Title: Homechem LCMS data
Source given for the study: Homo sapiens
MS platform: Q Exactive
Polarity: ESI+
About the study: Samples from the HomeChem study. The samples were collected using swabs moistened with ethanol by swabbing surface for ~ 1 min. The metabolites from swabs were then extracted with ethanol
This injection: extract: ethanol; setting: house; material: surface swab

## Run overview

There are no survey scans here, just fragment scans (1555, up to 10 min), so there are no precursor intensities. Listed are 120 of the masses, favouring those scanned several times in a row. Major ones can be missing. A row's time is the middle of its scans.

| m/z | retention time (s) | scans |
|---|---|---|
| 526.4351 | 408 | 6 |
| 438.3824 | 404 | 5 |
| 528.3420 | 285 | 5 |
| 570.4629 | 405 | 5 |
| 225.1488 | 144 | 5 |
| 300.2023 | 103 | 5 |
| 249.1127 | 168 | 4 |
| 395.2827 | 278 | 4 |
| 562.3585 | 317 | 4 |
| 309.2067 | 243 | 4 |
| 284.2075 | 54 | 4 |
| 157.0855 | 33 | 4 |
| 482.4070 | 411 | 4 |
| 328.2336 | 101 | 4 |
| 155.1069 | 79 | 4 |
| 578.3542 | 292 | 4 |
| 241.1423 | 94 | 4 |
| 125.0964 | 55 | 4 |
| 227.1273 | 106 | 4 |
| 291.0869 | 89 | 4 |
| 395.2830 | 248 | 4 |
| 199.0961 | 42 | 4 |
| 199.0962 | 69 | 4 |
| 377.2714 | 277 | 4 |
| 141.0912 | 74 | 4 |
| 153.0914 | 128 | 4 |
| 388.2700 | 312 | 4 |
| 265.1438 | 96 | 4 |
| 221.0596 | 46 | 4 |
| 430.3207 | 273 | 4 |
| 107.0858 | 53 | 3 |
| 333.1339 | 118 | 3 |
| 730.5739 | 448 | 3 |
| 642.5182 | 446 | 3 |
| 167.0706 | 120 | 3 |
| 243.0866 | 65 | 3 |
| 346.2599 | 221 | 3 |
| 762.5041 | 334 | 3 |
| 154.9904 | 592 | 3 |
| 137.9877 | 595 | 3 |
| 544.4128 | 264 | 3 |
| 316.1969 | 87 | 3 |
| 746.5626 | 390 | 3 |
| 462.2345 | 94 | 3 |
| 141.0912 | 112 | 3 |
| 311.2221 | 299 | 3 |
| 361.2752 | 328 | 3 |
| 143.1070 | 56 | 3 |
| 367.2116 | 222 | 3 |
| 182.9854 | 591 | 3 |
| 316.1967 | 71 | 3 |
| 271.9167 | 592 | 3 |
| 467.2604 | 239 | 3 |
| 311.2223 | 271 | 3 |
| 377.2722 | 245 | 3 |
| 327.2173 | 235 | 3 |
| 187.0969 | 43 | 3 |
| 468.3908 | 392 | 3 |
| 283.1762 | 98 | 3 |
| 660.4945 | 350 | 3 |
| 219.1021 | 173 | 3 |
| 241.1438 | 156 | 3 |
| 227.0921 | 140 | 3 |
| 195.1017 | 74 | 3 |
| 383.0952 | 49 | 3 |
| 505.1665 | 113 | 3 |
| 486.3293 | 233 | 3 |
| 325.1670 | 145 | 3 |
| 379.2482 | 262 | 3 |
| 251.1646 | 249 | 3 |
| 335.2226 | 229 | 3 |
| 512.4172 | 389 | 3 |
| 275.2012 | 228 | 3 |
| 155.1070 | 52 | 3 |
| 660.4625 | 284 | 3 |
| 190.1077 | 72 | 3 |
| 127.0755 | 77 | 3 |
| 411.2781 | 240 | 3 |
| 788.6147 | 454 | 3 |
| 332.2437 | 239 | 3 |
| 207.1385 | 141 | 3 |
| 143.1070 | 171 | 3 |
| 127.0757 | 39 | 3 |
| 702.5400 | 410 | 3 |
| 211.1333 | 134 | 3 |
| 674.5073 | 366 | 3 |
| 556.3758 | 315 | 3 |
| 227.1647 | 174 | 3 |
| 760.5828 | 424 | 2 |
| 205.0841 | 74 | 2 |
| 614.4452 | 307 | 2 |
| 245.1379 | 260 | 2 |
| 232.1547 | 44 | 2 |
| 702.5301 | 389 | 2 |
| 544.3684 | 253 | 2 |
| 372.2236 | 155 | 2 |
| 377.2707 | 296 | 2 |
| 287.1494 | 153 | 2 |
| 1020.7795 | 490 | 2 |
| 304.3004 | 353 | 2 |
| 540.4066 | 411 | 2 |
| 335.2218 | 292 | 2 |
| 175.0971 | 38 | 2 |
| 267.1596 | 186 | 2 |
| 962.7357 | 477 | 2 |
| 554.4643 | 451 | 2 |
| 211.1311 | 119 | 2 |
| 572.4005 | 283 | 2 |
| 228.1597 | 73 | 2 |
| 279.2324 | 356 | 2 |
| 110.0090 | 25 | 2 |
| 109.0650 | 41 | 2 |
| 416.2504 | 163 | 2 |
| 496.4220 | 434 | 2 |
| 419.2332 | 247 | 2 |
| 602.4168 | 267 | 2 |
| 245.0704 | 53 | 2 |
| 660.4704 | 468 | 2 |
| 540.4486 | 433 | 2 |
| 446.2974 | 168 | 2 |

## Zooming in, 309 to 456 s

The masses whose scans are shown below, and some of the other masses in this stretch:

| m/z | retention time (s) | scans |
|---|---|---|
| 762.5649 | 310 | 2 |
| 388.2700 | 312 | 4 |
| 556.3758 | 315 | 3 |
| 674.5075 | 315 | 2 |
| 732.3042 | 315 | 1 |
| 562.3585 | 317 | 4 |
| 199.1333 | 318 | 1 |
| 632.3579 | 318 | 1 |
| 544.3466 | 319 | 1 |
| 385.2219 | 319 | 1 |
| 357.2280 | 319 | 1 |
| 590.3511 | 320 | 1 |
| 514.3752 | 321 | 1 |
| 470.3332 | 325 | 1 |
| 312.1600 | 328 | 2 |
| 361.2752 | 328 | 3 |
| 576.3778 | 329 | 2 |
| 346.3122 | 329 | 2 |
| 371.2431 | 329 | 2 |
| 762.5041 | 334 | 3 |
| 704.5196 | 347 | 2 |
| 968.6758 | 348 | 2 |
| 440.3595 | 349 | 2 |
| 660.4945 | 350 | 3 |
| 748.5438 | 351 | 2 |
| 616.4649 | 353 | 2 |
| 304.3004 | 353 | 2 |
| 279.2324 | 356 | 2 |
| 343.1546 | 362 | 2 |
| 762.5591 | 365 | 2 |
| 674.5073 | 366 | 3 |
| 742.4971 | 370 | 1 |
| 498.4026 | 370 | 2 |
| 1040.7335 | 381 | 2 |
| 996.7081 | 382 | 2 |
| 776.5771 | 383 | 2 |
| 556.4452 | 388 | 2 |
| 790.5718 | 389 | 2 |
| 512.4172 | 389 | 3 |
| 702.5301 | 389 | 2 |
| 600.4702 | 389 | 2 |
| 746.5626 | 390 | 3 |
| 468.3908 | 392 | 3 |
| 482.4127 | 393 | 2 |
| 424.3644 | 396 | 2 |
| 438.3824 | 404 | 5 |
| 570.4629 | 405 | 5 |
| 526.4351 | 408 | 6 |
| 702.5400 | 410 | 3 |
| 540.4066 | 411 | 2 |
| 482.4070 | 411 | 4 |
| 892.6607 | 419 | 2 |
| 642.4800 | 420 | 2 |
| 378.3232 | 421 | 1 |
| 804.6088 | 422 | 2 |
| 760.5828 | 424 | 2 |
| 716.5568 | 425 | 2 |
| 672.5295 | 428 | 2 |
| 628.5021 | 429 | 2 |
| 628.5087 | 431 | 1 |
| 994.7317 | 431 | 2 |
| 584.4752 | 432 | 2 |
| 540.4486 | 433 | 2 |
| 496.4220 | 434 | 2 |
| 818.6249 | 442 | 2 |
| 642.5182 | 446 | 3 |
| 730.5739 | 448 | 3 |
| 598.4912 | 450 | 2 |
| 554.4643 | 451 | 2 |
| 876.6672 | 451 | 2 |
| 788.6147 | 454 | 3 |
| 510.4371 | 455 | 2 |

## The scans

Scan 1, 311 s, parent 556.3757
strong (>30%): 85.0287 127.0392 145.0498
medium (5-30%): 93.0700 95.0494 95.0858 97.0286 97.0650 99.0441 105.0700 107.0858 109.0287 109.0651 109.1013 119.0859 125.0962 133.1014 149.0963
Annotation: By mass alone: 149.0963 C10H13O+, 145.0498 C6H9O4+, 133.1014 C10H13+, 127.0392 C6H7O3+, 125.0962 C8H13O+, 119.0859 C9H11+, 109.1013 C8H13+, 109.0651 C7H9O+, 109.0287 C6H5O2+, 107.0858 C8H11+, 105.0700 C8H9+, 99.0441 C5H7O2+, 97.0650 C6H9O+, 97.0286 C5H5O2+, 95.0858 C7H11+, 95.0494 C6H7O+, 93.0700 C7H9+, 85.0287 C4H5O2+. Formula: undetermined. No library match.

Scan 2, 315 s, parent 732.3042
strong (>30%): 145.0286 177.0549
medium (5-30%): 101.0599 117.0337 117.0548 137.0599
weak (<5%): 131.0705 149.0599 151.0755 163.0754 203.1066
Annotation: [M+NH4]+ of C40H42O12; best candidate, uncertain: COc1cc(C=CC(=O)OCC(Cc2ccc(O)c(OC)c2)C(COC(=O)C=Cc2ccc(O)c(OC)c2)Cc2ccc(O)c(OC)c2)ccc1O. Confidence 0.63. Class: Dibenzylbutane lignans.
Peak assignments: 101.0599 = C5H9O2+; 117.0337 = C8H5O+; 117.0548 = C5H9O3+; 131.0705 = C6H11O3+; 137.0599 = C8H9O2+; 145.0286 = C9H5O2+; 177.0549 = C10H9O3+; 203.1066 = C13H15O2+
Structure candidates for C40H42O12 [M+NH4]+, most likely first: 0.63 COc1cc(C=CC(=O)OCC(Cc2ccc(O)c(OC)c2)C(COC(=O)C=Cc2ccc(O)c(OC)c2)Cc2ccc(O)c(OC)c2)ccc1O; 0.07 COc1ccc(C=CC(=O)OCC(Cc2ccc(O)c(OC)c2)C(COC(=O)C=Cc2ccc(O)c(OC)c2)Cc2ccc(O)c(OC)c2)cc1O; 0.30 something else

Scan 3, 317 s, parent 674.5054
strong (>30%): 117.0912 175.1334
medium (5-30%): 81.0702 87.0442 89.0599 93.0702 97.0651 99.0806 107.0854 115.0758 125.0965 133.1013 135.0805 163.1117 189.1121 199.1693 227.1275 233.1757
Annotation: [M+NH4]+ of C33H68O12; best candidate, uncertain: PPG (11), CC(O)COC(C)COC(C)COC(C)COC(C)COC(C)COC(C)COC(C)COC(C)COC(C)COC(C)CO. This scan alone may not settle the call. Confidence 0.65.
Peak assignments: 81.0702 = C6H9+; 87.0442 = C4H7O2+; 89.0599 = C4H9O2+; 93.0702 = C7H9+; 97.0651 = C6H9O+; 99.0806 = C6H11O+; 107.0854 = C8H11+; 115.0758 = C6H11O2+; 117.0912 = C6H13O2+; 125.0965 = C8H13O+; 133.1013 = C10H13+; 135.0805 = C9H11O+; 163.1117 = C11H15O+; 175.1334 = C9H19O3+; 189.1121 = C9H17O4+; 199.1693 = C12H23O2+; 227.1275 = C12H19O4+; 233.1757 = C12H25O4+
Structure candidates for C33H68O12 [M+NH4]+, most likely first: 0.65 PPG (11), CC(O)COC(C)COC(C)COC(C)COC(C)COC(C)COC(C)COC(C)COC(C)COC(C)COC(C)CO; 0.35 something else

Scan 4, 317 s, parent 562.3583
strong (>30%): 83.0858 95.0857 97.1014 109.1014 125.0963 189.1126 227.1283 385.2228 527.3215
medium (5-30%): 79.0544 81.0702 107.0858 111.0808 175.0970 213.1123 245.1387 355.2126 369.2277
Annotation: Ion formula probably C28H52NO10+.
Peak assignments: 79.0544 = C6H7+; 81.0702 = C6H9+; 83.0858 = C6H11+; 95.0857 = C7H11+; 97.1014 = C7H13+; 107.0858 = C8H11+; 109.1014 = C8H13+; 111.0808 = C7H11O+; 125.0963 = C8H13O+; 175.0970 = C8H15O4+; 189.1126 = C9H17O4+; 213.1123 = C11H17O4+; 227.1283 = C12H19O4+; 245.1387 = C12H21O5+; 355.2126 = C19H31O6+; 369.2277 = C20H33O6+; 385.2228 = C20H33O7+; 527.3215 = C28H47O9+ (H2O + NH3 lost)

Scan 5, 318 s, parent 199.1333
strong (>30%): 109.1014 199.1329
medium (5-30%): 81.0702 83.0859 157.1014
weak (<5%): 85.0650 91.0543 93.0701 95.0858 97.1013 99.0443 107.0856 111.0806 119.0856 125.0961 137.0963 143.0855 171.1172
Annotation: Ion C11H19O3+, likely [M+H]+ of C11H18O3; structure open. Confidence 0.88.
Peak assignments: 81.0702 = C6H9+; 83.0859 = C6H11+; 85.0650 = C5H9O+; 91.0543 = C7H7+; 93.0701 = C7H9+; 95.0858 = C7H11+; 97.1013 = C7H13+; 99.0443 = C5H7O2+; 107.0856 = C8H11+ (C3H8O3 lost); 109.1014 = C8H13+ (C3H6O3 lost); 111.0806 = C7H11O+ (C4H8O2 lost); 119.0856 = C9H11+; 125.0961 = C8H13O+ (C3H6O2 lost); 137.0963 = C9H13O+ (C2H6O2 lost); 199.1329 = precursor

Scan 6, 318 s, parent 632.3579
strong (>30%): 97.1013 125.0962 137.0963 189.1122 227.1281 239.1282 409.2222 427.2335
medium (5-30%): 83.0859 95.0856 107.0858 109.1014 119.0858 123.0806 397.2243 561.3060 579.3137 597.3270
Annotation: By mass alone: 137.0963 C9H13O+, 125.0962 C8H13O+, 123.0806 C8H11O+, 119.0858 C9H11+, 109.1014 C8H13+, 107.0858 C8H11+, 97.1013 C7H13+, 95.0856 C7H11+, 83.0859 C6H11+. Formula: undetermined. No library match.

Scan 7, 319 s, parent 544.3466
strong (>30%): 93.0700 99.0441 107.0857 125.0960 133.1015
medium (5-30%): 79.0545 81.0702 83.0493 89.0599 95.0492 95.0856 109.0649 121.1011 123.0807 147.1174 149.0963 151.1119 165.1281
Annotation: Ion formula probably C28H50NO9+. Another ion of the same compound would help confirm this. Confidence 0.64.
Peak assignments: 79.0545 = C6H7+; 81.0702 = C6H9+; 83.0493 = C5H7O+; 89.0599 = C4H9O2+; 93.0700 = C7H9+; 95.0492 = C6H7O+; 95.0856 = C7H11+; 99.0441 = C5H7O2+; 107.0857 = C8H11+; 109.0649 = C7H9O+; 121.1011 = C9H13+; 123.0807 = C8H11O+; 125.0960 = C8H13O+; 133.1015 = C10H13+; 147.1174 = C11H15+; 149.0963 = C10H13O+; 151.1119 = C10H15O+; 165.1281 = C11H17O+

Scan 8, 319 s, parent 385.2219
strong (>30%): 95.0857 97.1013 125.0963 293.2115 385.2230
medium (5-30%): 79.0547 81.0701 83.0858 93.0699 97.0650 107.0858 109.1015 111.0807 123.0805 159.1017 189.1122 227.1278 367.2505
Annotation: By mass alone: 159.1017 C8H15O3+, 125.0963 C8H13O+, 123.0805 C8H11O+, 111.0807 C7H11O+, 109.1015 C8H13+, 107.0858 C8H11+, 97.1013 C7H13+, 97.0650 C6H9O+, 95.0857 C7H11+, 93.0699 C7H9+, 83.0858 C6H11+, 81.0701 C6H9+, 79.0547 C6H7+. Ranked ion formulas (unconfirmed): C20H33O7+, score 0.40. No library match.

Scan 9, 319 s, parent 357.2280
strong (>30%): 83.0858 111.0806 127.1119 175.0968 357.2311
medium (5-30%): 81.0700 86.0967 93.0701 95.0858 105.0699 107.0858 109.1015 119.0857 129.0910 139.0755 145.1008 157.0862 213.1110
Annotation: By mass alone: 157.0862 C8H13O3+, 129.0910 C7H13O2+, 127.1119 C8H15O+, 119.0857 C9H11+, 111.0806 C7H11O+, 109.1015 C8H13+, 107.0858 C8H11+, 105.0699 C8H9+, 95.0858 C7H11+, 93.0701 C7H9+, 86.0967 C5H12N+, 83.0858 C6H11+, 81.0700 C6H9+. Formula: undetermined. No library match.

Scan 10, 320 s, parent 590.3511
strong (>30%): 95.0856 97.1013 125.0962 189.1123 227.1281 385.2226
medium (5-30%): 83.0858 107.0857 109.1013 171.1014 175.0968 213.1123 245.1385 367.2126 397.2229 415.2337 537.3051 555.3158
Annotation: By mass alone: 125.0962 C8H13O+, 109.1013 C8H13+, 107.0857 C8H11+, 97.1013 C7H13+, 95.0856 C7H11+, 83.0858 C6H11+. Formula: undetermined. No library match.

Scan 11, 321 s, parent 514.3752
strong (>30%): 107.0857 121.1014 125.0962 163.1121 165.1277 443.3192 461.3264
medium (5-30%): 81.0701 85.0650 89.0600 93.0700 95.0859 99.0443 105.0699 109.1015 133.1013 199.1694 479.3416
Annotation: Ion formula probably C28H52NO7+. Another ion of the same compound would help confirm this. Confidence 0.63.
Peak assignments: 81.0701 = C6H9+; 85.0650 = C5H9O+; 93.0700 = C7H9+; 95.0859 = C7H11+; 99.0443 = C5H7O2+; 105.0699 = C8H9+; 107.0857 = C8H11+; 109.1015 = C8H13+; 121.1014 = C9H13+; 125.0962 = C8H13O+; 133.1013 = C10H13+; 163.1121 = C11H15O+; 165.1277 = C11H17O+; 199.1694 = C12H23O2+; 461.3264 = C28H45O5+ (2 H2O + NH3 lost)

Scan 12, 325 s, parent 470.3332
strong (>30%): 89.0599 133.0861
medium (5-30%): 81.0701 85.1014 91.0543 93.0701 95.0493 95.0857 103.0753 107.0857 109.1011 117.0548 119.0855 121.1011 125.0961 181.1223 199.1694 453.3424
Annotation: Ion C22H48NO9+, likely [M+NH4]+ of C22H44O9; structure open. This scan alone may not settle the call. Confidence 0.86.
Peak assignments: 81.0701 = C6H9+; 85.1014 = C6H13+; 89.0599 = C4H9O2+; 91.0543 = C7H7+; 93.0701 = C7H9+; 95.0493 = C6H7O+; 95.0857 = C7H11+; 103.0753 = C5H11O2+; 107.0857 = C8H11+; 109.1011 = C8H13+; 117.0548 = C5H9O3+; 119.0855 = C9H11+; 121.1011 = C9H13+; 125.0961 = C8H13O+; 133.0861 = C6H13O3+; 181.1223 = C11H17O2+; 199.1694 = C12H23O2+
Structure candidates for C22H44O9 [M+NH4]+, most likely first: 0.38 CCCCCCCCOCCOCCOCCOCCOCCOCCOCC(=O)O; 0.62 something else

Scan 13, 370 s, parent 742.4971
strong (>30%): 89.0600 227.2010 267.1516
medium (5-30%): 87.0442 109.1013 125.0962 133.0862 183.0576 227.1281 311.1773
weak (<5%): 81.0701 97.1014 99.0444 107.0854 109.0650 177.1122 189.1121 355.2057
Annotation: By mass alone: 133.0862 C6H13O3+, 125.0962 C8H13O+, 109.1013 C8H13+, 89.0600 C4H9O2+, 87.0442 C4H7O2+. Often a marker: 133.0862 (polyethylene glycol unit), 89.0600 (polyethylene glycol unit); isomers are possible. Formula: undetermined. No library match.

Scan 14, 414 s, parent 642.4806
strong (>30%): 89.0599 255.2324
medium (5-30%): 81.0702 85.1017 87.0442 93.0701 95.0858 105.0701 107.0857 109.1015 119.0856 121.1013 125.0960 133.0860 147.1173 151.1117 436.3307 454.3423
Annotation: Tentatively CCCCCCCCCCCCCC(=O)OCCOCCOCCOCCOCCOCCOCCOCCOCCO or a related isomer (C32H64O11, [M+NH4]+). Confidence 0.55.
Peak assignments: 81.0702 = C6H9+; 85.1017 = C6H13+; 87.0442 = C4H7O2+; 89.0599 = C4H9O2+; 93.0701 = C7H9+; 95.0858 = C7H11+; 105.0701 = C8H9+; 107.0857 = C8H11+; 109.1015 = C8H13+; 119.0856 = C9H11+; 121.1013 = C9H13+; 125.0960 = C8H13O+; 133.0860 = C6H13O3+; 147.1173 = C11H15+; 151.1117 = C10H15O+; 255.2324 = C16H31O2+

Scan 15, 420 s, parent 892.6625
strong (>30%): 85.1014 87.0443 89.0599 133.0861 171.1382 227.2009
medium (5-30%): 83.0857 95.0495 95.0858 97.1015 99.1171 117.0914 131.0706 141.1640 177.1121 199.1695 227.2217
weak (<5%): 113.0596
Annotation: Tentatively CCCCCCCCCCCCCCOCCOCCOCCOCCOCCOCCOCCOCCOCCOCCOCCOCCOCCOCCOCCO or a related isomer (C44H90O16, [M+NH4]+). This scan alone may not settle the call. Confidence 0.51.
Peak assignments: 83.0857 = C6H11+; 85.1014 = C6H13+; 87.0443 = C4H7O2+; 89.0599 = C4H9O2+; 95.0495 = C6H7O+; 95.0858 = C7H11+; 97.1015 = C7H13+; 99.1171 = C7H15+; 113.0596 = C6H9O2+; 117.0914 = C6H13O2+; 131.0706 = C6H11O3+; 133.0861 = C6H13O3+; 141.1640 = C10H21+; 171.1382 = C10H19O2+; 177.1121 = C8H17O4+; 199.1695 = C12H23O2+; 227.2009 = C14H27O2+
Structure candidates for C44H90O16 [M+NH4]+, most likely first: 0.26 CCCCCCCCCCCCCCOCCOCCOCCOCCOCCOCCOCCOCCOCCOCCOCCOCCOCCOCCOCCO; 0.74 something else

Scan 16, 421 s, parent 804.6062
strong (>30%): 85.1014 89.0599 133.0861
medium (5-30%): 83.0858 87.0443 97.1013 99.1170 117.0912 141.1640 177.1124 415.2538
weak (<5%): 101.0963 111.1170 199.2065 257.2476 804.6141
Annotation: Ion C40H86NO14+, likely [M+NH4]+ of C40H82O14; structure open. Confidence 0.89.
Peak assignments: 83.0858 = C6H11+; 85.1014 = C6H13+; 87.0443 = C4H7O2+; 89.0599 = C4H9O2+; 97.1013 = C7H13+; 99.1170 = C7H15+; 101.0963 = C6H13O+; 117.0912 = C6H13O2+; 133.0861 = C6H13O3+; 141.1640 = C10H21+; 177.1124 = C8H17O4+; 199.2065 = C13H27O+; 257.2476 = C16H33O2+; 415.2538 = C18H39O10+; 804.6141 = precursor
Structure candidates for C40H82O14 [M+NH4]+, most likely first: 0.49 CCCCCCCCCCCCCCOCCOCCOCCOCCOCCOCCOCCOCCOCCOCCOCCOCCOCCO; 0.51 something else

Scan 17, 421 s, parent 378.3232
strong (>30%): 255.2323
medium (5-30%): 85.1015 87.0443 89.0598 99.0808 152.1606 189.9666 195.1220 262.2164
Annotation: By mass alone: 99.0808 C6H11O+, 89.0598 C4H9O2+, 87.0443 C4H7O2+, 85.1015 C6H13+. Often a marker: 89.0598 (polyethylene glycol unit); isomers are possible. Ranked ion formulas (unconfirmed): C20H44NO5+, score 0.14. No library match.

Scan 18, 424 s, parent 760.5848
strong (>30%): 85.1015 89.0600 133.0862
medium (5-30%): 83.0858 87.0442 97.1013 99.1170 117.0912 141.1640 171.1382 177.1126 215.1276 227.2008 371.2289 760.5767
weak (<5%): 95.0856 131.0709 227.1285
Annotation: Ion formula probably C42H83NO8P+. This scan alone may not settle the call. Confidence 0.60.
Peak assignments: 83.0858 = C6H11+; 85.1015 = C6H13+; 87.0442 = C4H7O2+; 95.0856 = C7H11+; 97.1013 = C7H13+; 99.1170 = C7H15+; 117.0912 = C6H13O2+; 131.0709 = C6H11O3+; 141.1640 = C10H21+; 171.1382 = C10H19O2+; 215.1276 = C11H19O4+; 227.1285 = C12H19O4+; 227.2008 = C14H27O2+
Structure candidates for C42H79O8P [M+NH4]+, most likely first: 0.08 CCCCCCCCC=CCCCCCCCC(=O)OCC(COP(=O)(O)OCCC)OC(=O)CCCCCCCC=CCCCCCCCC; 0.05 CCCCCCCCCC=CCCCCCCCC(=O)OCC(COP(=O)(O)OC)OC(=O)CCCCCCCC=CCCCCCCCCC; 0.87 something else

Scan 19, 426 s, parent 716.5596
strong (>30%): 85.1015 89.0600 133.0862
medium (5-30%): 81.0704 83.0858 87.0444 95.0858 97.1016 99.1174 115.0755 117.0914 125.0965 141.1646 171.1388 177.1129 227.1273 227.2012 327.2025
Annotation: By mass alone: 171.1388 C10H19O2+, 133.0862 C6H13O3+, 125.0965 C8H13O+, 117.0914 C6H13O2+, 115.0755 C6H11O2+, 99.1174 C7H15+, 97.1016 C7H13+, 95.0858 C7H11+, 89.0600 C4H9O2+, 87.0444 C4H7O2+, 85.1015 C6H13+, 83.0858 C6H11+, 81.0704 C6H9+. Often a marker: 133.0862 (polyethylene glycol unit), 89.0600 (polyethylene glycol unit); isomers are possible. Formula: undetermined. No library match.

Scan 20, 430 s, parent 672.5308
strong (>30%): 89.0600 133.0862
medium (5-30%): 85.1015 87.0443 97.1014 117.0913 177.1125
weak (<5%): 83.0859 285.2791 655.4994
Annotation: By mass alone: 133.0862 C6H13O3+, 117.0913 C6H13O2+, 97.1014 C7H13+, 89.0600 C4H9O2+, 87.0443 C4H7O2+, 85.1015 C6H13+. Often a marker: 133.0862 (polyethylene glycol unit), 89.0600 (polyethylene glycol unit); isomers are possible. Formula: undetermined. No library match.

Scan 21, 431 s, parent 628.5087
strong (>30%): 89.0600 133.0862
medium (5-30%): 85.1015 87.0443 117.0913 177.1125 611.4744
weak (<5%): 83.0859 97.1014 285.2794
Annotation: By mass alone: 133.0862 C6H13O3+, 117.0913 C6H13O2+, 89.0600 C4H9O2+, 87.0443 C4H7O2+, 85.1015 C6H13+. Often a marker: 133.0862 (polyethylene glycol unit), 89.0600 (polyethylene glycol unit); isomers are possible. Formula: undetermined. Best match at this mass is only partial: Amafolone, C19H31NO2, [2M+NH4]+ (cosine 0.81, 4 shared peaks).

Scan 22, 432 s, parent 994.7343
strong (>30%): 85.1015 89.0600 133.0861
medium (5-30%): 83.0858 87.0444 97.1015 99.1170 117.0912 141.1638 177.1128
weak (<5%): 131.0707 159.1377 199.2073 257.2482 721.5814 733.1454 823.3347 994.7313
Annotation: By mass alone: 141.1638 C10H21+, 133.0861 C6H13O3+, 117.0912 C6H13O2+, 99.1170 C7H15+, 97.1015 C7H13+, 89.0600 C4H9O2+, 87.0444 C4H7O2+, 85.1015 C6H13+, 83.0858 C6H11+. Often a marker: 133.0861 (polyethylene glycol unit), 89.0600 (polyethylene glycol unit); isomers are possible. Formula: undetermined. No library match.

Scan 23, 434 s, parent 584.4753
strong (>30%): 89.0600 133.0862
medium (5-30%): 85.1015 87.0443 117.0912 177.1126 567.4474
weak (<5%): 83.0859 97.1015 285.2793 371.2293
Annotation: Tentatively CCCCCCCCCCCCCCOCCOCCOCCOCCOCCOCCOCCOCCO or a related isomer (C30H62O9, [M+NH4]+). Confidence 0.65.
Peak assignments: 85.1015 = C6H13+; 87.0443 = C4H7O2+; 89.0600 = C4H9O2+; 97.1015 = C7H13+; 117.0912 = C6H13O2+; 133.0862 = C6H13O3+; 177.1126 = C8H17O4+; 285.2793 = C18H37O2+; 567.4474 = C30H63O9+ (NH3 lost)

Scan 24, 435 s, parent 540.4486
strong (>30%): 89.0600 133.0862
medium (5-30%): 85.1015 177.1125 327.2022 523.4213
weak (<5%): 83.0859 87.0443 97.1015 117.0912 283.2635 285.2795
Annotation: Tentatively CCCCCCCCCCCCCCOCCOCCOCCOCCOCCOCCOCCO or a related isomer (C28H58O8, [M+NH4]+). Confidence 0.52.
Peak assignments: 85.1015 = C6H13+; 87.0443 = C4H7O2+; 97.1015 = C7H13+; 283.2635 = C18H35O2+; 327.2022 = C14H31O8+; 523.4213 = C28H59O8+ (NH3 lost)

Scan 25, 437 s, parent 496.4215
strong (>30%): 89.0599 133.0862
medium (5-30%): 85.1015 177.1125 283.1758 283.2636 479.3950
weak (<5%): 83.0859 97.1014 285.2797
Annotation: Tentatively 3,6,9,12,15,18-Hexaoxadotriacontan-1-ol, CCCCCCCCCCCCCCOCCOCCOCCOCCOCCOCCO or a related isomer (C26H54O7, [M+NH4]+). Confidence 0.59. Class: Organooxygen compounds.
Peak assignments: 85.1015 = C6H13+; 283.1758 = C12H27O7+; 479.3950 = C26H55O7+ (NH3 lost)

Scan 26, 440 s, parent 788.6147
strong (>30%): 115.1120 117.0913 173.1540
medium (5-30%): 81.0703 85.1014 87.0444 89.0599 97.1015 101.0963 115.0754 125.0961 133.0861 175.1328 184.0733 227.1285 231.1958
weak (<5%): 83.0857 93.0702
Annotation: By mass alone: 173.1540 C10H21O2+, 133.0861 C6H13O3+, 125.0961 C8H13O+, 117.0913 C6H13O2+, 115.1120 C7H15O+, 115.0754 C6H11O2+, 101.0963 C6H13O+, 97.1015 C7H13+, 89.0599 C4H9O2+, 87.0444 C4H7O2+, 85.1014 C6H13+, 81.0703 C6H9+. Often a marker: 89.0599 (polyethylene glycol unit); isomers are possible. Formula: undetermined. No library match.

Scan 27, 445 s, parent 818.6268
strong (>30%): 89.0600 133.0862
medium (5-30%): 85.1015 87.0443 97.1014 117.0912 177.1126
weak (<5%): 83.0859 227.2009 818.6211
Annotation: By mass alone: 133.0862 C6H13O3+, 117.0912 C6H13O2+, 97.1014 C7H13+, 89.0600 C4H9O2+, 87.0443 C4H7O2+, 85.1015 C6H13+. Often a marker: 133.0862 (polyethylene glycol unit), 89.0600 (polyethylene glycol unit); isomers are possible. Formula: undetermined. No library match.

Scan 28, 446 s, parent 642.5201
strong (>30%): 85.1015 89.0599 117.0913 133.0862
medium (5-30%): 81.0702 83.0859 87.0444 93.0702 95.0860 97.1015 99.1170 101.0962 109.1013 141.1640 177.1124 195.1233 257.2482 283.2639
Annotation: By mass alone: 141.1640 C10H21+, 133.0862 C6H13O3+, 117.0913 C6H13O2+, 109.1013 C8H13+, 101.0962 C6H13O+, 99.1170 C7H15+, 97.1015 C7H13+, 95.0860 C7H11+, 93.0702 C7H9+, 89.0599 C4H9O2+, 87.0444 C4H7O2+, 85.1015 C6H13+, 83.0859 C6H11+, 81.0702 C6H9+. Often a marker: 133.0862 (polyethylene glycol unit), 89.0599 (polyethylene glycol unit); isomers are possible. Formula: undetermined. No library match.

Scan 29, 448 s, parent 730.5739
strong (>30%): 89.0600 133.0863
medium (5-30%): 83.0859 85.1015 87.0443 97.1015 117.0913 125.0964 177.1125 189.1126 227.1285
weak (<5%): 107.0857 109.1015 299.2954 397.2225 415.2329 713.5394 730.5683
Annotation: By mass alone: 133.0863 C6H13O3+, 125.0964 C8H13O+, 117.0913 C6H13O2+, 97.1015 C7H13+, 89.0600 C4H9O2+, 87.0443 C4H7O2+, 85.1015 C6H13+, 83.0859 C6H11+. Often a marker: 133.0863 (polyethylene glycol unit), 89.0600 (polyethylene glycol unit); isomers are possible. Formula: undetermined. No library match.

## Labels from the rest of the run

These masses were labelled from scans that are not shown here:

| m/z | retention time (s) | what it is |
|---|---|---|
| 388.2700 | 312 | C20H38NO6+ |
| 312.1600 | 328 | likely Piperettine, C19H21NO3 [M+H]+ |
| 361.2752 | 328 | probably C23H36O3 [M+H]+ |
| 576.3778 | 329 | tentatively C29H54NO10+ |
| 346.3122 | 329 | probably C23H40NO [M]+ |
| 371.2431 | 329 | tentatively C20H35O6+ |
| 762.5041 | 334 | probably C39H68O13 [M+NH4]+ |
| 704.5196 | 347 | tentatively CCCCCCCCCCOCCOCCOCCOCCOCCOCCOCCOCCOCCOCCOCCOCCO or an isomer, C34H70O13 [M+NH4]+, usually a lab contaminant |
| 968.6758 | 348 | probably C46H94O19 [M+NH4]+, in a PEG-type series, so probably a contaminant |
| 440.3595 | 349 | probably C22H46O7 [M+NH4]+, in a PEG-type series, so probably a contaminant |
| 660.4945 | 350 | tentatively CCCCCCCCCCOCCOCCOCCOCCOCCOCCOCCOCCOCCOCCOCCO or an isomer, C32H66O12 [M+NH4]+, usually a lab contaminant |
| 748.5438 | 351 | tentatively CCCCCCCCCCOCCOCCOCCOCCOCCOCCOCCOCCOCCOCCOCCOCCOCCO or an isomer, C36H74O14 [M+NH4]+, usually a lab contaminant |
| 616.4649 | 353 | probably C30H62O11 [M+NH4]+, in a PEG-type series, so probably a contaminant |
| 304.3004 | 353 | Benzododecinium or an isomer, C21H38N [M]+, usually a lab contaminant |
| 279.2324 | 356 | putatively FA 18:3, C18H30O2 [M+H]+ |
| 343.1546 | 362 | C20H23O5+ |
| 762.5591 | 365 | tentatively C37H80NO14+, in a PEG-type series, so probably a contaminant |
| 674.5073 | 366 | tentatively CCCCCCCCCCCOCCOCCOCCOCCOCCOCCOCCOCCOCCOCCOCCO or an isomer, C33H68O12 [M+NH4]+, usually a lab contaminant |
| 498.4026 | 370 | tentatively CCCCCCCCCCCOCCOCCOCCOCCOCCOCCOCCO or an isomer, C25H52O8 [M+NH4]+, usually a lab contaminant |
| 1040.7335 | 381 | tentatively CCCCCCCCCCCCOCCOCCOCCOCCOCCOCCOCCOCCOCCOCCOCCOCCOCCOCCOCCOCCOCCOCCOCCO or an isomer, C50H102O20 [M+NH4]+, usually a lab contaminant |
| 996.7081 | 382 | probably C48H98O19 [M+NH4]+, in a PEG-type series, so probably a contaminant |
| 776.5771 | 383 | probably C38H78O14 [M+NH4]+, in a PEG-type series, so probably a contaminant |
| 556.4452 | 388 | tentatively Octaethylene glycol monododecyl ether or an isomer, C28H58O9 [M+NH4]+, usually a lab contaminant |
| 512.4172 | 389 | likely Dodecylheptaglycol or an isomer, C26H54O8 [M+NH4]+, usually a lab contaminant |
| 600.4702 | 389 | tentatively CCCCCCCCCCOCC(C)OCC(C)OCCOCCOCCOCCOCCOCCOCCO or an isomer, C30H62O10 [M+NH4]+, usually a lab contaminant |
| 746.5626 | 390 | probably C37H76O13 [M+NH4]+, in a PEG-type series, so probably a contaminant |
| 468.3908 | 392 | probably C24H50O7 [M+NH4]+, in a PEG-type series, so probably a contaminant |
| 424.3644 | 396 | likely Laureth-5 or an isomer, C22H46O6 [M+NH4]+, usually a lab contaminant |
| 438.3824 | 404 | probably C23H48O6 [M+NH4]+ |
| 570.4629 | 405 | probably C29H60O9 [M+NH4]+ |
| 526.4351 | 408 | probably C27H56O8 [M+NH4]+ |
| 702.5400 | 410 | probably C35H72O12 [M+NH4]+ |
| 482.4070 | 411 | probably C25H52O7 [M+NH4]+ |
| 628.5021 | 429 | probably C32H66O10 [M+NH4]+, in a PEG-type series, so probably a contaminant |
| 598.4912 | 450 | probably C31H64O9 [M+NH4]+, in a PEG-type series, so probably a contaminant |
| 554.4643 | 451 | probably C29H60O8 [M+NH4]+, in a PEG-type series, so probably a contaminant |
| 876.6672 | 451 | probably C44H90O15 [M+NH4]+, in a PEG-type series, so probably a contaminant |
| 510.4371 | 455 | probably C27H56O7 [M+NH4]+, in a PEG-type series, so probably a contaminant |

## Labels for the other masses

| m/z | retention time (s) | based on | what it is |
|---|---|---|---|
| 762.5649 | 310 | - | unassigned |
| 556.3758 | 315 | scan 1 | unassigned |
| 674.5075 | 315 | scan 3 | tentatively PPG (11), C33H68O12 [M+NH4]+, usually a lab contaminant |
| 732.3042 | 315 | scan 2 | tentatively COc1cc(C=CC(=O)OCC(Cc2ccc(O)c(OC)c2)C(COC(=O)C=Cc2ccc(O)c(OC)c2)Cc2ccc(O)c(OC)c2)ccc1O, C40H42O12 [M+NH4]+ |
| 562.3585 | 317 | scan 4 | tentatively C28H52NO10+ |
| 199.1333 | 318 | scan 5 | probably C11H18O3 [M+H]+ |
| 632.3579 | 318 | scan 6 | unassigned |
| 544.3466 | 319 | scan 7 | tentatively C28H50NO9+ |
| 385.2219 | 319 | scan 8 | unassigned |
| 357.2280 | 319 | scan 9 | unassigned |
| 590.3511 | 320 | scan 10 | unassigned |
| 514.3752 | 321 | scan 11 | tentatively C28H52NO7+ |
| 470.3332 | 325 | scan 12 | probably C22H44O9 [M+NH4]+ |
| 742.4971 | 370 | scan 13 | unassigned |
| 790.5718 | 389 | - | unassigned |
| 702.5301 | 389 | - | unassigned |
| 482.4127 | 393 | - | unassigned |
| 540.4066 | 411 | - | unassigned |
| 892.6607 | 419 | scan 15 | tentatively CCCCCCCCCCCCCCOCCOCCOCCOCCOCCOCCOCCOCCOCCOCCOCCOCCOCCOCCOCCO or an isomer, C44H90O16 [M+NH4]+, usually a lab contaminant |
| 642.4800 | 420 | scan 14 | tentatively CCCCCCCCCCCCCC(=O)OCCOCCOCCOCCOCCOCCOCCOCCOCCO or an isomer, C32H64O11 [M+NH4]+, usually a lab contaminant |
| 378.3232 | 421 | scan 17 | unassigned |
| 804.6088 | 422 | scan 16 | probably C40H82O14 [M+NH4]+, in a PEG-type series, so probably a contaminant |
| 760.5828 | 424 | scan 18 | tentatively C42H83NO8P+, in a PEG-type series, so probably a contaminant |
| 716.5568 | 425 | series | likely a PEG-type polymer or detergent, in a series 44.026 Da apart in neutral mass |
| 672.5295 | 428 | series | likely a PEG-type polymer or detergent, in a series 44.026 Da apart in neutral mass |
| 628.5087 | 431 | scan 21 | unassigned |
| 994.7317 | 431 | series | likely a PEG-type polymer or detergent, in a series 44.026 Da apart in neutral mass |
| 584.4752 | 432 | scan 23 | tentatively CCCCCCCCCCCCCCOCCOCCOCCOCCOCCOCCOCCOCCO or an isomer, C30H62O9 [M+NH4]+, usually a lab contaminant |
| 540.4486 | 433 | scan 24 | tentatively CCCCCCCCCCCCCCOCCOCCOCCOCCOCCOCCOCCO or an isomer, C28H58O8 [M+NH4]+, usually a lab contaminant |
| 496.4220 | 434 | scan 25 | tentatively 3,6,9,12,15,18-Hexaoxadotriacontan-1-ol or an isomer, C26H54O7 [M+NH4]+, usually a lab contaminant |
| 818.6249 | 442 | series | likely a PEG-type polymer or detergent, in a series 44.026 Da apart in neutral mass |
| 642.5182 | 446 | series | likely a PEG-type polymer or detergent, in a series 44.026 Da apart in neutral mass |
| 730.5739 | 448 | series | likely a PEG-type polymer or detergent, in a series 44.026 Da apart in neutral mass |
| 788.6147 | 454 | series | likely a PEG-type polymer or detergent, in a series 44.026 Da apart in neutral mass |